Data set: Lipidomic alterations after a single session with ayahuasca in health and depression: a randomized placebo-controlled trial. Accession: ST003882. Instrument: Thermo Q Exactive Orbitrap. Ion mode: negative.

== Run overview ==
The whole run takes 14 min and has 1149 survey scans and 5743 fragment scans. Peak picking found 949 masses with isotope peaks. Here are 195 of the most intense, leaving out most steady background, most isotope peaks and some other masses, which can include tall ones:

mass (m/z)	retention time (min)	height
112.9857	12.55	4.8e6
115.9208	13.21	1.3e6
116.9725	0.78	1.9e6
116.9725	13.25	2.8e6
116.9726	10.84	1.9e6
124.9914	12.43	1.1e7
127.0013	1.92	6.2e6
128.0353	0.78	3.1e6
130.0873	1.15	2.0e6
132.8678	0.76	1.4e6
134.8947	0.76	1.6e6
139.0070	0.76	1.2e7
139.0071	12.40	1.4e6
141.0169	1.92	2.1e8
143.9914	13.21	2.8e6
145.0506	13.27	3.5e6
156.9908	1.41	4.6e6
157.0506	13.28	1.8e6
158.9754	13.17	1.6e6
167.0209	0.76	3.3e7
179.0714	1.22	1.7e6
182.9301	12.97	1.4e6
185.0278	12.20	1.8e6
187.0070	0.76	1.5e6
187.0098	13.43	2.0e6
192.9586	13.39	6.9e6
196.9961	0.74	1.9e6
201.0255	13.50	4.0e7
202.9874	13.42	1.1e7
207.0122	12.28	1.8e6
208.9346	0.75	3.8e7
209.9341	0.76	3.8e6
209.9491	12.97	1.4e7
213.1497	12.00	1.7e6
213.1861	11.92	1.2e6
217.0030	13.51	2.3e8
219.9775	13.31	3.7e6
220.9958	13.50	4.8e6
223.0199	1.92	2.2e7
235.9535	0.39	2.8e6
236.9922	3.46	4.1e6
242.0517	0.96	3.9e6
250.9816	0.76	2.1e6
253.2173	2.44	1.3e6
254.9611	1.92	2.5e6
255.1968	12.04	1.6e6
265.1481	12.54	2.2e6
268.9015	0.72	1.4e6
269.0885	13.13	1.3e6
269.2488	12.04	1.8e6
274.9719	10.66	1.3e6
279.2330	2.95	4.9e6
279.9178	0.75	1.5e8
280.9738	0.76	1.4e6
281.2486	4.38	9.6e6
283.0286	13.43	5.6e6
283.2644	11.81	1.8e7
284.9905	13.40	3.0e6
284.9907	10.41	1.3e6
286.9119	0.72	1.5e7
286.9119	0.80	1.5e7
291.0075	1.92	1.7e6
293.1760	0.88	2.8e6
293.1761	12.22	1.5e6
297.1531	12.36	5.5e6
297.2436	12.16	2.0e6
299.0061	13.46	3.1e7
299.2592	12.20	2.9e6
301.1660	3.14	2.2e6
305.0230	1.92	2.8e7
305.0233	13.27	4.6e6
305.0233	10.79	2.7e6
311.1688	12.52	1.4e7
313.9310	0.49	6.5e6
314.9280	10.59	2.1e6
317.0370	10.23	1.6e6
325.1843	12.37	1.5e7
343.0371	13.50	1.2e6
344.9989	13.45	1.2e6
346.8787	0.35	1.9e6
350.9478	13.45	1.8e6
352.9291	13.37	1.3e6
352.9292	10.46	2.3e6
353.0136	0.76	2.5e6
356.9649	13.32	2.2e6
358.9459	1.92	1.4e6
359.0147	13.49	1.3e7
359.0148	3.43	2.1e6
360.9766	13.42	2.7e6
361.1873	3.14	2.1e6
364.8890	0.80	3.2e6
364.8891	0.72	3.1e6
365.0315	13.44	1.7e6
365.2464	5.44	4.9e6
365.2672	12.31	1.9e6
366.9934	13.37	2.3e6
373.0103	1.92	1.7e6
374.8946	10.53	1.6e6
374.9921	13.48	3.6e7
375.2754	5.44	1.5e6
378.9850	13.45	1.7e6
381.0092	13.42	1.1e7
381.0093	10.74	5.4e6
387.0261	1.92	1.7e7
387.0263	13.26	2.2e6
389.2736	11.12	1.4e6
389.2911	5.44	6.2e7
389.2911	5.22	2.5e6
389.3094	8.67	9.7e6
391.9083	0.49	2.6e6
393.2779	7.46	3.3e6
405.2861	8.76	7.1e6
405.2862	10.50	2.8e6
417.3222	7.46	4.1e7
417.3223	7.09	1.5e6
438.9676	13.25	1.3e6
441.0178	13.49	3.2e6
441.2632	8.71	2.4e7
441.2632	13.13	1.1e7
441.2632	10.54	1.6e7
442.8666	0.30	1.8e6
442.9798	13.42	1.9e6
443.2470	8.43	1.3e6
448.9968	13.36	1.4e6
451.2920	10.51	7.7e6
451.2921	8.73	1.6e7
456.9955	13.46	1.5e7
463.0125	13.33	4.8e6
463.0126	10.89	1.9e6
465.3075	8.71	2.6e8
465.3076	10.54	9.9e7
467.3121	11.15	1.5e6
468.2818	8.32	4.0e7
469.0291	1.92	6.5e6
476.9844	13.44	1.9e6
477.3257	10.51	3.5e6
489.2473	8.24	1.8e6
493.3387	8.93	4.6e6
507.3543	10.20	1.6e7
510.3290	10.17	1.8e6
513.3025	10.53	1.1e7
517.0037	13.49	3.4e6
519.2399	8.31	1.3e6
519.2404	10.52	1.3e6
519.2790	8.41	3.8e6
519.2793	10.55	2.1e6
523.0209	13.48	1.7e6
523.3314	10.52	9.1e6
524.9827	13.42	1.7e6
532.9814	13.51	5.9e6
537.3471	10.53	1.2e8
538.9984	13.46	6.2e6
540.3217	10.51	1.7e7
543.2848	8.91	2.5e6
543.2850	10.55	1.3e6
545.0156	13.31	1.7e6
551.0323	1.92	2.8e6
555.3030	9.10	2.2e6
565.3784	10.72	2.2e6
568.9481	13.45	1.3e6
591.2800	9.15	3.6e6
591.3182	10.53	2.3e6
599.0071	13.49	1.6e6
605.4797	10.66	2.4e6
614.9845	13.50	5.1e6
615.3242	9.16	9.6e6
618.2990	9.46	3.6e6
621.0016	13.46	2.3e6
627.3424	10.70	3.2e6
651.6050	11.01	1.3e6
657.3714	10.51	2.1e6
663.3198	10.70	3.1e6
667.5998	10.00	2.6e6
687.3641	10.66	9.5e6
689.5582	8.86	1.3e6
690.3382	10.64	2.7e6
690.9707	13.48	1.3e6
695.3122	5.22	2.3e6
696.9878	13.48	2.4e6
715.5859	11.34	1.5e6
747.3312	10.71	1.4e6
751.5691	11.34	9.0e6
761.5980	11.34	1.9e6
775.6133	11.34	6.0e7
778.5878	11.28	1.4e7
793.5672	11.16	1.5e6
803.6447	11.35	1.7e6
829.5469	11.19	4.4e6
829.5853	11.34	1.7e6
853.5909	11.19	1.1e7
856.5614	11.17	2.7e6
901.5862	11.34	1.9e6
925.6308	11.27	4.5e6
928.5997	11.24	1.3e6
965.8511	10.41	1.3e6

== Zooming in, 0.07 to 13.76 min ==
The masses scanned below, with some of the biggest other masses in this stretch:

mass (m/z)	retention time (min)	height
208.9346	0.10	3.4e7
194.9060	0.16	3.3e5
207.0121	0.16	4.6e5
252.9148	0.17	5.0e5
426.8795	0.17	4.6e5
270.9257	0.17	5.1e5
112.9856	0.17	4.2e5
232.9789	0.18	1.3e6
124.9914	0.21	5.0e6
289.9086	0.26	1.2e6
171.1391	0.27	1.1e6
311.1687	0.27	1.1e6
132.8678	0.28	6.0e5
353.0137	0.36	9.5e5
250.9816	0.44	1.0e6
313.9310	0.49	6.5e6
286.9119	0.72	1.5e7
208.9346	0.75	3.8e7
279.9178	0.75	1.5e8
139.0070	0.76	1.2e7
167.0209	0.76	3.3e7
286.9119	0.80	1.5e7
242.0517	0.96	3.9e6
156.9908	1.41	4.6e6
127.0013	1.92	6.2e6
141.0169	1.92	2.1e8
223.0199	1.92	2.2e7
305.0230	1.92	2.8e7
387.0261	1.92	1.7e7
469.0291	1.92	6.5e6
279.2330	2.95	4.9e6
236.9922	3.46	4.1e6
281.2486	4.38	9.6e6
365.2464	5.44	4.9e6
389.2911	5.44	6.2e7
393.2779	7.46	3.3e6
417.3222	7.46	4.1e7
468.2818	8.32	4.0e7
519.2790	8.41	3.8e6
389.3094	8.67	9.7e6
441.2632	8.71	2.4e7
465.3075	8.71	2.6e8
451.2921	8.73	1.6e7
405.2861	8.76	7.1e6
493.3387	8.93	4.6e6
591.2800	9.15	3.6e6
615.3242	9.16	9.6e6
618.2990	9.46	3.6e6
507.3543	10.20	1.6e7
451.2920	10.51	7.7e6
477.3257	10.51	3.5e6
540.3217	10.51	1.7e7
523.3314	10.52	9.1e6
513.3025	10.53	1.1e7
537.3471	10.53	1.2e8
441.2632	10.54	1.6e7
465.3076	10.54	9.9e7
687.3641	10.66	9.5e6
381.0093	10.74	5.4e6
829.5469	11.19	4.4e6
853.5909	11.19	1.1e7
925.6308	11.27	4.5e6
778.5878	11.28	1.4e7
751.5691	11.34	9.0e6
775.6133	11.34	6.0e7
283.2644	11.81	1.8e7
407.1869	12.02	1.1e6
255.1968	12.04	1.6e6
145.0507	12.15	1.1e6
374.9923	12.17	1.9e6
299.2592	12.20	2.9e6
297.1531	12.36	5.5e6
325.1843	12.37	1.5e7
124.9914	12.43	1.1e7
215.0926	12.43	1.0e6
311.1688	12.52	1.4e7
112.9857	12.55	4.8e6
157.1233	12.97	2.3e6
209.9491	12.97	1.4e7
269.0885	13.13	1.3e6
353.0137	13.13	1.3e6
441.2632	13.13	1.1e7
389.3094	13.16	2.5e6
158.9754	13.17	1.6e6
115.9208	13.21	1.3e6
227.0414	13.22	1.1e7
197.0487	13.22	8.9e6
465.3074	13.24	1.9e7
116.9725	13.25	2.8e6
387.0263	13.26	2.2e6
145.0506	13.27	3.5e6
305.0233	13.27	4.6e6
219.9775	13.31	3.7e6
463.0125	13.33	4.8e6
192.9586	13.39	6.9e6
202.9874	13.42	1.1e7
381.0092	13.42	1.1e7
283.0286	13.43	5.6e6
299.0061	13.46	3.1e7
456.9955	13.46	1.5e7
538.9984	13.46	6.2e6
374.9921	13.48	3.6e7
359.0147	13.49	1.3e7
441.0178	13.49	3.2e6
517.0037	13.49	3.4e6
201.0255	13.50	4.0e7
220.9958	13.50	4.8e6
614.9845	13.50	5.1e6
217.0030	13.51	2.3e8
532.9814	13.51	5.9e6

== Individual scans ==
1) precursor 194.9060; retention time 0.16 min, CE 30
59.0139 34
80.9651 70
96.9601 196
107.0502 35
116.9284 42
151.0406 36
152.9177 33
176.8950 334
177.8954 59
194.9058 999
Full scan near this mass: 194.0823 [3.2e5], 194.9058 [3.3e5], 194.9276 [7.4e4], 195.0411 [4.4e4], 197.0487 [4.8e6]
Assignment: Reads as inorganic or metal-containing ion.

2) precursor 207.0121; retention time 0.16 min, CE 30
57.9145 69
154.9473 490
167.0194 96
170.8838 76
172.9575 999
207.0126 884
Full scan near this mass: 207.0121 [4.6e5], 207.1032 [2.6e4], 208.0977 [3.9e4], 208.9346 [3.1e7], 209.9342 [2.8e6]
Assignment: Ion formula probably C10H7O3S-. This scan alone may not settle the call. Some main peaks are unassigned, so the spectrum may be mixed.

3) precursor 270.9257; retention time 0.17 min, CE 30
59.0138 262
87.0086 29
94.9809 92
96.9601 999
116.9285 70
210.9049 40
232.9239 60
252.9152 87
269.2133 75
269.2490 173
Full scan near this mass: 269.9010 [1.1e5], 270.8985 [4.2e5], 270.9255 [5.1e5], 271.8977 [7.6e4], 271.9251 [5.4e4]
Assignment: Reads as inorganic or metal-containing ion. The spectrum may be mixed.

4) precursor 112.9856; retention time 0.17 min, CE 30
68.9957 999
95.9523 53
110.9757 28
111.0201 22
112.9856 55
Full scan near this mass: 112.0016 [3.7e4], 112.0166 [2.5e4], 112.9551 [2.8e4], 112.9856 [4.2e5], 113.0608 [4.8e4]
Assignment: [M-H]- of C2HF3O2; best candidate, uncertain: Trifluoroacetic acid, O=C(O)C(F)(F)F. Class: Carboxylic acids and derivatives.
Peak assignments: m/z 68.9957 CF3- (CO2 lost) | m/z 112.9856 precursor
Structure candidates for C2HF3O2 [M-H]-, most likely first: Trifluoroacetic acid, O=C(O)C(F)(F)F: 69% | other: 31%

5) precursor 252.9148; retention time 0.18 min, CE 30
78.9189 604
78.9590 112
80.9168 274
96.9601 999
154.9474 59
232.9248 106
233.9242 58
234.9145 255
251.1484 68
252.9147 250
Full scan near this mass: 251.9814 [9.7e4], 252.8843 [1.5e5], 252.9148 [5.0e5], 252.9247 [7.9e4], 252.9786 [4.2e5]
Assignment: Reads as inorganic or metal-containing ion. The spectrum may be mixed.

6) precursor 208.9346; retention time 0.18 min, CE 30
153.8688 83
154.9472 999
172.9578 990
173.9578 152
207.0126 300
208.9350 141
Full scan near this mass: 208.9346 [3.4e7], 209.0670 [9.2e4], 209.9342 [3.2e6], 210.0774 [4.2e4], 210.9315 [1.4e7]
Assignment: Reads as inorganic or metal-containing ion.

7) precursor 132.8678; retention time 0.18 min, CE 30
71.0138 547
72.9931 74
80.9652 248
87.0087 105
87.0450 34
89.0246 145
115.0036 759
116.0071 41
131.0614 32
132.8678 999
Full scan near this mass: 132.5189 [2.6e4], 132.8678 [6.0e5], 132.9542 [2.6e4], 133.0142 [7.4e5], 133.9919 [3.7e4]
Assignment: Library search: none. No confident formula. The spectrum may be mixed.

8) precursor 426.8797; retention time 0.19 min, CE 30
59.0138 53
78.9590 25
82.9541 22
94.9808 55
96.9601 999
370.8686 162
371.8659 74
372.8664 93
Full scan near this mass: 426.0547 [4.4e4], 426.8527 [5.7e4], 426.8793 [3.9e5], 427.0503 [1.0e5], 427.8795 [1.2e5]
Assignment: Reads as inorganic or metal-containing ion.

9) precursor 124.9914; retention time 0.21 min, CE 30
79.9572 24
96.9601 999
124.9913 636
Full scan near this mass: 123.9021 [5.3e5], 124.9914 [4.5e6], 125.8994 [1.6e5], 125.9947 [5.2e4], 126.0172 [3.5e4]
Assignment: [M-H]- of C2H6O4S, probably Ethyl sulfate, CCOS(=O)(=O)O. Class: Organic sulfuric acids and derivatives.
Peak assignments: m/z 96.9601 HO4S- hydrogen sulfate | m/z 124.9913 precursor
Structure candidates for C2H6O4S [M-H]-, most likely first: Ethyl sulfate, CCOS(=O)(=O)O: 86% | other: 14%

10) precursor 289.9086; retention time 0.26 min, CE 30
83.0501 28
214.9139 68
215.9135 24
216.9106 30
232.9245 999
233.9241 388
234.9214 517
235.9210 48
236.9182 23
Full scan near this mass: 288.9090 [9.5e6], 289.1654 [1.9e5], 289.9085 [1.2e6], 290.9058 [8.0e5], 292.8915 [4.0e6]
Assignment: Reads as inorganic or metal-containing ion.

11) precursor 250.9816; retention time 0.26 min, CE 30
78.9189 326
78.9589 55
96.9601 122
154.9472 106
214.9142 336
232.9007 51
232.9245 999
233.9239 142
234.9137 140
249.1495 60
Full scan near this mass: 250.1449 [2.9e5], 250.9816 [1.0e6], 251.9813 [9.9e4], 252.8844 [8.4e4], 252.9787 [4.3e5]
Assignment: Reads as inorganic or metal-containing ion.

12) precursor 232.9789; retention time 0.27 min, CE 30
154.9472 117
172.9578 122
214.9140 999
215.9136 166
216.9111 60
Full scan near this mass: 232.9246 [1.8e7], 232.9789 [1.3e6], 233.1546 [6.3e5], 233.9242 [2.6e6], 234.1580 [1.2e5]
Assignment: Reads as inorganic or metal-containing ion. The spectrum may be mixed.

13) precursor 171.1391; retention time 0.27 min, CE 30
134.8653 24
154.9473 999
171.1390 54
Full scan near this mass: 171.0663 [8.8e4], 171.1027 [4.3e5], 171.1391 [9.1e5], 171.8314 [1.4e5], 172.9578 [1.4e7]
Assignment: Likely formula C10H20O2 ([M-H]-, ion C10H19O2-). Some main peaks are unassigned, so the spectrum may be mixed.

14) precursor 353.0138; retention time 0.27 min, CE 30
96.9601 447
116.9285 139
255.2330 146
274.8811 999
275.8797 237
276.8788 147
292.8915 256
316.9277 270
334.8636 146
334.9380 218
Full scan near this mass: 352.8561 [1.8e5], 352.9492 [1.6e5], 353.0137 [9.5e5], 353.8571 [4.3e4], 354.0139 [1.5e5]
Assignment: Reads as inorganic or metal-containing ion.

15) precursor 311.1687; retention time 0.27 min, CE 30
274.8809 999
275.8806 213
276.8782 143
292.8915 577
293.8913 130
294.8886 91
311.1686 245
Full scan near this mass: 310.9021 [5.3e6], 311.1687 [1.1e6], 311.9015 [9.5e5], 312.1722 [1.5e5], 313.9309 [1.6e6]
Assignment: Likely formula C17H28O3S ([M-H]-, ion C17H27O3S-). Some main peaks are unassigned, so the spectrum may be mixed. The spectrum may be mixed.

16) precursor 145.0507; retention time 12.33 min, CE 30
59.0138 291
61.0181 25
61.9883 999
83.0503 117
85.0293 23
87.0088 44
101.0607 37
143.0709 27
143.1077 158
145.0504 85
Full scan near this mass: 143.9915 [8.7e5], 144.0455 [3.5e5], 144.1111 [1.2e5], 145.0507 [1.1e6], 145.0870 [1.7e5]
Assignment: The ion is C6H9O4-. Some main peaks are unassigned, so the spectrum may be mixed.

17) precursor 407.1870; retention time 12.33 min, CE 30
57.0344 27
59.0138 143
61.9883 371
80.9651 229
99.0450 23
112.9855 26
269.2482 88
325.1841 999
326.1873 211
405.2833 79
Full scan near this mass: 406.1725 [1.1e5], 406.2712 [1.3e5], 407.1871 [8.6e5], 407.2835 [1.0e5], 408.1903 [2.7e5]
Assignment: Reads as metal adduct ion.

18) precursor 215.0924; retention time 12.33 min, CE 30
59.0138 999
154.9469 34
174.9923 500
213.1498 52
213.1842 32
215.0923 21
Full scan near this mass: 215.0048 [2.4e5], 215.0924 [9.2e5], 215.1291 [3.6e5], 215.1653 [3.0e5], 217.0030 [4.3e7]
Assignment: Ion formula probably C10H15O5-. The spectrum may be mixed.
Peak assignments: m/z 59.0138 C2H3O2- | m/z 215.0923 precursor

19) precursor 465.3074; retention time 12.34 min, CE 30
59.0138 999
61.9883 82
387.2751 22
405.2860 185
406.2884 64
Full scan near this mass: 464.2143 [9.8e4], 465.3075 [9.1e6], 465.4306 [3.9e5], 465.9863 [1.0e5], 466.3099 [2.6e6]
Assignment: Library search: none. No confident formula. Neutral losses: C2H4O2 to 405.2860. Fragments with one fitting formula: 59.0138 C2H3O2-.

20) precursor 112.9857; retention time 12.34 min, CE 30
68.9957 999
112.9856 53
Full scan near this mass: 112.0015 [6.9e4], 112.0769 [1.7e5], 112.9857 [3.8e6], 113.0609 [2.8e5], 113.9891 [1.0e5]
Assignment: [M-H]- of C2HF3O2; a weak lead is Trifluoroacetic acid, O=C(O)C(F)(F)F or something close to it. Class: Carboxylic acids and derivatives.
Peak assignments: m/z 68.9957 CF3- (CO2 lost) | m/z 112.9856 precursor
Structure candidates for C2HF3O2 [M-H]-, most likely first: Trifluoroacetic acid, O=C(O)C(F)(F)F: 49% | other: 51%

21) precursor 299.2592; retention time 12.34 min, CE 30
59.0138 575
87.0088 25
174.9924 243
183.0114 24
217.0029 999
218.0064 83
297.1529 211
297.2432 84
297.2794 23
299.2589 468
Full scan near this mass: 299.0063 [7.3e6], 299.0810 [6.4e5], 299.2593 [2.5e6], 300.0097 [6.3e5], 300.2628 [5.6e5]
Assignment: Ion formula probably C18H35O3-. Some main peaks are unassigned, so the spectrum may be mixed. The spectrum may be mixed.

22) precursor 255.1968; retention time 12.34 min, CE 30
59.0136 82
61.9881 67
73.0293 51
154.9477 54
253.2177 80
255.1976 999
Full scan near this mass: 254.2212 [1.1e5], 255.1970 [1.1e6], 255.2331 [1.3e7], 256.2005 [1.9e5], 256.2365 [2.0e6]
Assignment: The ion is C15H27O3-. This scan alone may not settle the call. The spectrum may be mixed.

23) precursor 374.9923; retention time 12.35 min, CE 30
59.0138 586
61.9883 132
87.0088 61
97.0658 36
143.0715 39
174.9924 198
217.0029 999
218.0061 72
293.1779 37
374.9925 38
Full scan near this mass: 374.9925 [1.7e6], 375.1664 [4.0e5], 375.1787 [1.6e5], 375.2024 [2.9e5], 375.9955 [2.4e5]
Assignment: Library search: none. No confident formula. Fragments with one fitting formula: 87.0088 C3H3O3-, 59.0138 C2H3O2-.

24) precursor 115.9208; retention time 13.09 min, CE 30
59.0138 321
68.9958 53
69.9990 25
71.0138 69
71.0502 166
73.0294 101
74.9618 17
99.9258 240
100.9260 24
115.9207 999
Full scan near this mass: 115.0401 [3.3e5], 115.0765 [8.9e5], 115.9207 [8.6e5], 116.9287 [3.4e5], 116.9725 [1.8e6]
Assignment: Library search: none. No confident formula.

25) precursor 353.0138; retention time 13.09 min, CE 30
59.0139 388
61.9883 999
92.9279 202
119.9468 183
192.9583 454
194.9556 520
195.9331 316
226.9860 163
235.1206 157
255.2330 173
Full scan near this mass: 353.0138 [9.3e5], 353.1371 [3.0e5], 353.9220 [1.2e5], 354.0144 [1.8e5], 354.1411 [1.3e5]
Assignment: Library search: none. Tentative formulas, best first: C12H15Cl2N2O4S-, score 0.57. Assuming C12H15Cl2N2O4S-: assigned ions: 226.9860 C8H4ClN2O4-, 194.9556 C5H5Cl2N2S-, 192.9583 C5H3Cl2N2O2-, 59.0139 C2H3O2-.

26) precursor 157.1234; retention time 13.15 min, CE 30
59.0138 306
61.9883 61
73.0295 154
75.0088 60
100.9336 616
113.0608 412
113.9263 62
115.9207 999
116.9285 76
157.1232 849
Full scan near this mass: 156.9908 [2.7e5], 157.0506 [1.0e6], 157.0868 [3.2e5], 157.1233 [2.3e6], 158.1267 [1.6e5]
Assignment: Likely formula C9H18O2 ([M-H]-, ion C9H17O2-).

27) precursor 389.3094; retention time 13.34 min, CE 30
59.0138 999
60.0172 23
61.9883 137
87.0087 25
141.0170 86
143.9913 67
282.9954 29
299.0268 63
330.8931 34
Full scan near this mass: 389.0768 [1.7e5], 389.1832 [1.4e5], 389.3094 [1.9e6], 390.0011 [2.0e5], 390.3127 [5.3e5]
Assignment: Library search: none. Tentative formulas, best first: C22H45O3S-, score 0.11. Fragments with one fitting formula: 59.0138 C2H3O2-.

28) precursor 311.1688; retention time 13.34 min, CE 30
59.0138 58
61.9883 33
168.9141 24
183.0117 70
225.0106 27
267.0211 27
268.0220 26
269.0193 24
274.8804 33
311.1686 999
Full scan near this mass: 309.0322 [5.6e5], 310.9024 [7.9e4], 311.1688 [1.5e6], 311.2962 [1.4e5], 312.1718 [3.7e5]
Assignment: The ion is C17H27O3S-. This scan alone may not settle the call.

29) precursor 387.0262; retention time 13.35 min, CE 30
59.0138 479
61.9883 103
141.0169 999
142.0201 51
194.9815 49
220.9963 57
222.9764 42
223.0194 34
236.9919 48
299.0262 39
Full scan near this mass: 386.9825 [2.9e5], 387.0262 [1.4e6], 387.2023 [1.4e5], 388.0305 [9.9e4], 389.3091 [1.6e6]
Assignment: Reads as salt cluster ion (C10H15O10Na4-).

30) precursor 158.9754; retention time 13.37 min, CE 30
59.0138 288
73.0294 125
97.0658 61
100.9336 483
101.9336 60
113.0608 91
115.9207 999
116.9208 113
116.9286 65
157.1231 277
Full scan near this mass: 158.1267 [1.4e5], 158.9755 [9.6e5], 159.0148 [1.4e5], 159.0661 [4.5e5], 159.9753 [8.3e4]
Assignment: Reads as inorganic or metal-containing ion.

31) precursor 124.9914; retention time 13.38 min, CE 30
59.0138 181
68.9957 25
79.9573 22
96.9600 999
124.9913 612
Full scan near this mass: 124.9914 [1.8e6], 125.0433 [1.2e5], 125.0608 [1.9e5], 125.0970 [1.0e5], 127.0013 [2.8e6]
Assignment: [M-H]- of C2H6O4S, probably Ethyl sulfate, CCOS(=O)(=O)O. Class: Organic sulfuric acids and derivatives.
Peak assignments: m/z 59.0138 C2H3O2- (H2O2S lost) | m/z 96.9600 HO4S- hydrogen sulfate | m/z 124.9913 precursor
Structure candidates for C2H6O4S [M-H]-, most likely first: Ethyl sulfate, CCOS(=O)(=O)O: 88% | other: 12%

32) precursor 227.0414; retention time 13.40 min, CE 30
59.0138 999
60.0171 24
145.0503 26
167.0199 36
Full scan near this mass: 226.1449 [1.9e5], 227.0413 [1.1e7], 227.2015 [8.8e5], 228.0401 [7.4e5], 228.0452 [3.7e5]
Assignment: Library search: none. Tentative formulas, best first: C6H11O9-, score 0.78. Top candidate: [M-H]- of C6H12O9. Fragments with one fitting formula: 59.0138 C2H3O2-.

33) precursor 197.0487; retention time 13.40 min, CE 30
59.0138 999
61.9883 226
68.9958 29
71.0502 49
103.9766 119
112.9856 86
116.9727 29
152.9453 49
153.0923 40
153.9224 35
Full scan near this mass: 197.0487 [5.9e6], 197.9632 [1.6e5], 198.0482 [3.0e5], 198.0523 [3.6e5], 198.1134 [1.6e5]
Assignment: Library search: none. Tentative formulas, best first: C6H13O5S-, score 0.21. Fragments with one fitting formula: 59.0138 C2H3O2-.

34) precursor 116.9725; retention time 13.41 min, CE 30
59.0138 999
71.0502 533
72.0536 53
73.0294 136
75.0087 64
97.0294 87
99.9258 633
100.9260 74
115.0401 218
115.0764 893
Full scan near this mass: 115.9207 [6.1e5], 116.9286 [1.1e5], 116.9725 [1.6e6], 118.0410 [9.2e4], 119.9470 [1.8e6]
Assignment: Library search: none. No confident formula.

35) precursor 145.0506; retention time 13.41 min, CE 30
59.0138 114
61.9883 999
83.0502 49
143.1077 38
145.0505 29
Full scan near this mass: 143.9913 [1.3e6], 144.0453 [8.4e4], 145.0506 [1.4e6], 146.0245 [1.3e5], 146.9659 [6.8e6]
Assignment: The ion is C6H9O4-. Some main peaks are unassigned, so the spectrum may be mixed.

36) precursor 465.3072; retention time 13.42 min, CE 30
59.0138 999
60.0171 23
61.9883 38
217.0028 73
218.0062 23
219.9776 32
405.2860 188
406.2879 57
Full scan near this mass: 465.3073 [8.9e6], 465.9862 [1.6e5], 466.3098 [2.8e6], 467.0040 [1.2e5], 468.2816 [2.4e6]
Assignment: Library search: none. Tentative formulas, best first: C23H45O9-, score 0.77. Assuming C23H45O9-: fragments: 405.2860 C21H41O7-, 59.0138 C2H3O2-. Neutral losses: C2H4O2 to 405.2860.

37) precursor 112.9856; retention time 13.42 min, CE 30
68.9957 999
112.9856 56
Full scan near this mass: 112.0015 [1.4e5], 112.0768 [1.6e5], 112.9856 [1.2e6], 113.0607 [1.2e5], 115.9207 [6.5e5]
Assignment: [M-H]- of C2HF3O2, probably Trifluoroacetic acid, O=C(O)C(F)(F)F. Class: Carboxylic acids and derivatives. This scan alone may not settle the call.
Peak assignments: m/z 68.9957 CF3- (CO2 lost) | m/z 112.9856 precursor
Structure candidates for C2HF3O2 [M-H]-, most likely first: Trifluoroacetic acid, O=C(O)C(F)(F)F: 77% | other: 23%

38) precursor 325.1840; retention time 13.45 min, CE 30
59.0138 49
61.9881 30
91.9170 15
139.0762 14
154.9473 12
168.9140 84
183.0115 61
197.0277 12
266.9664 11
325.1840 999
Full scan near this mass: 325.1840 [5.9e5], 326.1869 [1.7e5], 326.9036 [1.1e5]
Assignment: Ion formula probably C18H29O3S-.

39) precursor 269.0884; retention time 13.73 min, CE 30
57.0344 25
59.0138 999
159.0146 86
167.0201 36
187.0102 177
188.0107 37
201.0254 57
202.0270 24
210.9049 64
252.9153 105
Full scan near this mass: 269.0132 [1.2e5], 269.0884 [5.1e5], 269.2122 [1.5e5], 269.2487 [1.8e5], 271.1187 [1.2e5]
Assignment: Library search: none. Tentative formulas, best first: C9H17O9-, score 0.57; C10H21O4S2-, score 0.10. Fragments with one fitting formula: 59.0138 C2H3O2-.

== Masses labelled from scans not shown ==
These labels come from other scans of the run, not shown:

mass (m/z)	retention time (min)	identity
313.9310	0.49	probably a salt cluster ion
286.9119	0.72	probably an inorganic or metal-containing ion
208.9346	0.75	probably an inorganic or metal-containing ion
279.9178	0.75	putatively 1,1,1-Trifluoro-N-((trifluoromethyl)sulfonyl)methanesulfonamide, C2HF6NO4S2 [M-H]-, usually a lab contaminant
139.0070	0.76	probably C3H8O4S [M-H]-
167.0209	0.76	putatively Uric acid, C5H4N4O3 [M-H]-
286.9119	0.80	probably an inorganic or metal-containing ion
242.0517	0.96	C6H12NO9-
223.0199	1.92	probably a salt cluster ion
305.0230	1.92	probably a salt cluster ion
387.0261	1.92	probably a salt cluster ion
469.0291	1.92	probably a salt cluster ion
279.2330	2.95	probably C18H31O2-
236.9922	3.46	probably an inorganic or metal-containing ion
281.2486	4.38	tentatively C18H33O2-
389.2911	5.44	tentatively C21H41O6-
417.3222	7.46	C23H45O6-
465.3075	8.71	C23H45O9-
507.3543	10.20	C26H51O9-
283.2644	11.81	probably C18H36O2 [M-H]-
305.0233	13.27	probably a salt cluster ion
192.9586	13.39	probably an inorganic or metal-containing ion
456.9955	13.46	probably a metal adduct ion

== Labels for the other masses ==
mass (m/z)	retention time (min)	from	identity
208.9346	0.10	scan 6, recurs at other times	probably an inorganic or metal-containing ion (perhaps background, or a peak's tail)
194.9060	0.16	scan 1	probably an inorganic or metal-containing ion
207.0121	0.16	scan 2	tentatively C10H7O3S- (the spectrum may be mixed)
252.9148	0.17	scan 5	probably an inorganic or metal-containing ion
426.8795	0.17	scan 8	probably an inorganic or metal-containing ion
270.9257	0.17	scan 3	probably an inorganic or metal-containing ion
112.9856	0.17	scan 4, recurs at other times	tentatively Trifluoroacetic acid, C2HF3O2 [M-H]-, usually a lab contaminant (perhaps background, or a peak's tail)
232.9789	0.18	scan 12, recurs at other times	probably an inorganic or metal-containing ion (perhaps background, or a peak's tail)
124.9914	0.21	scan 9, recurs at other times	likely Ethyl sulfate, C2H6O4S [M-H]- (perhaps background, or a peak's tail)
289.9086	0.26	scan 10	probably an inorganic or metal-containing ion
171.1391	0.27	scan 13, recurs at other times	probably C10H20O2 [M-H]- (the spectrum may be mixed) (perhaps background, or a peak's tail)
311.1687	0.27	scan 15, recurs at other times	probably C17H28O3S [M-H]- (the spectrum may be mixed) (perhaps background, or a peak's tail)
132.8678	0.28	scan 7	unassigned
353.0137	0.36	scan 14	probably an inorganic or metal-containing ion
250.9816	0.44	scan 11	probably an inorganic or metal-containing ion
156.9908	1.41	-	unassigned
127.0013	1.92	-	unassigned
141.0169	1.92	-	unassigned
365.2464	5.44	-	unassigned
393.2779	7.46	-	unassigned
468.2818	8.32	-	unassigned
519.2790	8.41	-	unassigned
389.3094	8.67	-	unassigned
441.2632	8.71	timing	probably [M+Cl]- of the molecule that gives 465.3075 (C21H42O7)
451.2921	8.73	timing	probably [M+HCOO]- of the molecule that gives 465.3075 (C21H42O7)
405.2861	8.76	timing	probably [M-H]- of the molecule that gives 465.3075 (C21H42O7)
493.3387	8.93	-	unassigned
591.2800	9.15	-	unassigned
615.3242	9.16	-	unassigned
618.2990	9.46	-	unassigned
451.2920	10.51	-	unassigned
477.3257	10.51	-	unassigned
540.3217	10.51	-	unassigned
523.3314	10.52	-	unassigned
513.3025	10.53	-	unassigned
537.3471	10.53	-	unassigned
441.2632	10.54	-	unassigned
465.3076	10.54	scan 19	unassigned
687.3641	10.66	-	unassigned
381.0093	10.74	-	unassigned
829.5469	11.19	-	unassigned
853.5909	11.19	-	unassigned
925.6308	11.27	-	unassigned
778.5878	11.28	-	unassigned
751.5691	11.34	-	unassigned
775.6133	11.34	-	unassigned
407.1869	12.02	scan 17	probably a metal adduct ion
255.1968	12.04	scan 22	probably C15H27O3- (the spectrum may be mixed)
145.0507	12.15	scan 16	probably C6H9O4- (the spectrum may be mixed)
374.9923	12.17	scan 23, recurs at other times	unassigned (perhaps background, or a peak's tail)
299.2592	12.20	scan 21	tentatively C18H35O3- (the spectrum may be mixed)
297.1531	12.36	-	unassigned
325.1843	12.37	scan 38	tentatively C18H29O3S-
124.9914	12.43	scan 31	likely Ethyl sulfate, C2H6O4S [M-H]-
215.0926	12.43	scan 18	tentatively C10H15O5- (the spectrum may be mixed)
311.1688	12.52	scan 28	probably C17H27O3S-
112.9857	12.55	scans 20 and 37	likely Trifluoroacetic acid, C2HF3O2 [M-H]-, usually a lab contaminant
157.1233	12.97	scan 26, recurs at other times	probably C9H18O2 [M-H]- (perhaps background, or a peak's tail)
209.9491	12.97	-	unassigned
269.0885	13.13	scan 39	unassigned
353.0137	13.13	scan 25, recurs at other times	unassigned (perhaps background, or a peak's tail)
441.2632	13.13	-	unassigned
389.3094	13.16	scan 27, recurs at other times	unassigned (perhaps background, or a peak's tail)
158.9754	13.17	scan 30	probably an inorganic or metal-containing ion
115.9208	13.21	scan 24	unassigned
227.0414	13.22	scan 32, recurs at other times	unassigned (perhaps background, or a peak's tail)
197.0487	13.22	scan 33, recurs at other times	unassigned (perhaps background, or a peak's tail)
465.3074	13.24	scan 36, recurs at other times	unassigned (perhaps background, or a peak's tail)
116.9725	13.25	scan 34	unassigned
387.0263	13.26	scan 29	probably a salt cluster ion
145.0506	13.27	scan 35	probably C6H9O4- (the spectrum may be mixed)
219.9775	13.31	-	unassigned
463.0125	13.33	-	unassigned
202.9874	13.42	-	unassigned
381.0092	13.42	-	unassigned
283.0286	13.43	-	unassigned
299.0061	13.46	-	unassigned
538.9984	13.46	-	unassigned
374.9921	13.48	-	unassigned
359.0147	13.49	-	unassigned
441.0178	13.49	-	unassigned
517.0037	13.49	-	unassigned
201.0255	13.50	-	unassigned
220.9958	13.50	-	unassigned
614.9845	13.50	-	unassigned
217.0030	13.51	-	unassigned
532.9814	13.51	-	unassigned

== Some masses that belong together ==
- At 8.71 min, 4 masses probably come from one molecule, C21H42O7: 465.3075 [M+CH3COO]-, 405.2861 [M-H]-, 451.2921 [M+HCOO]- and 441.2632 [M+Cl]-.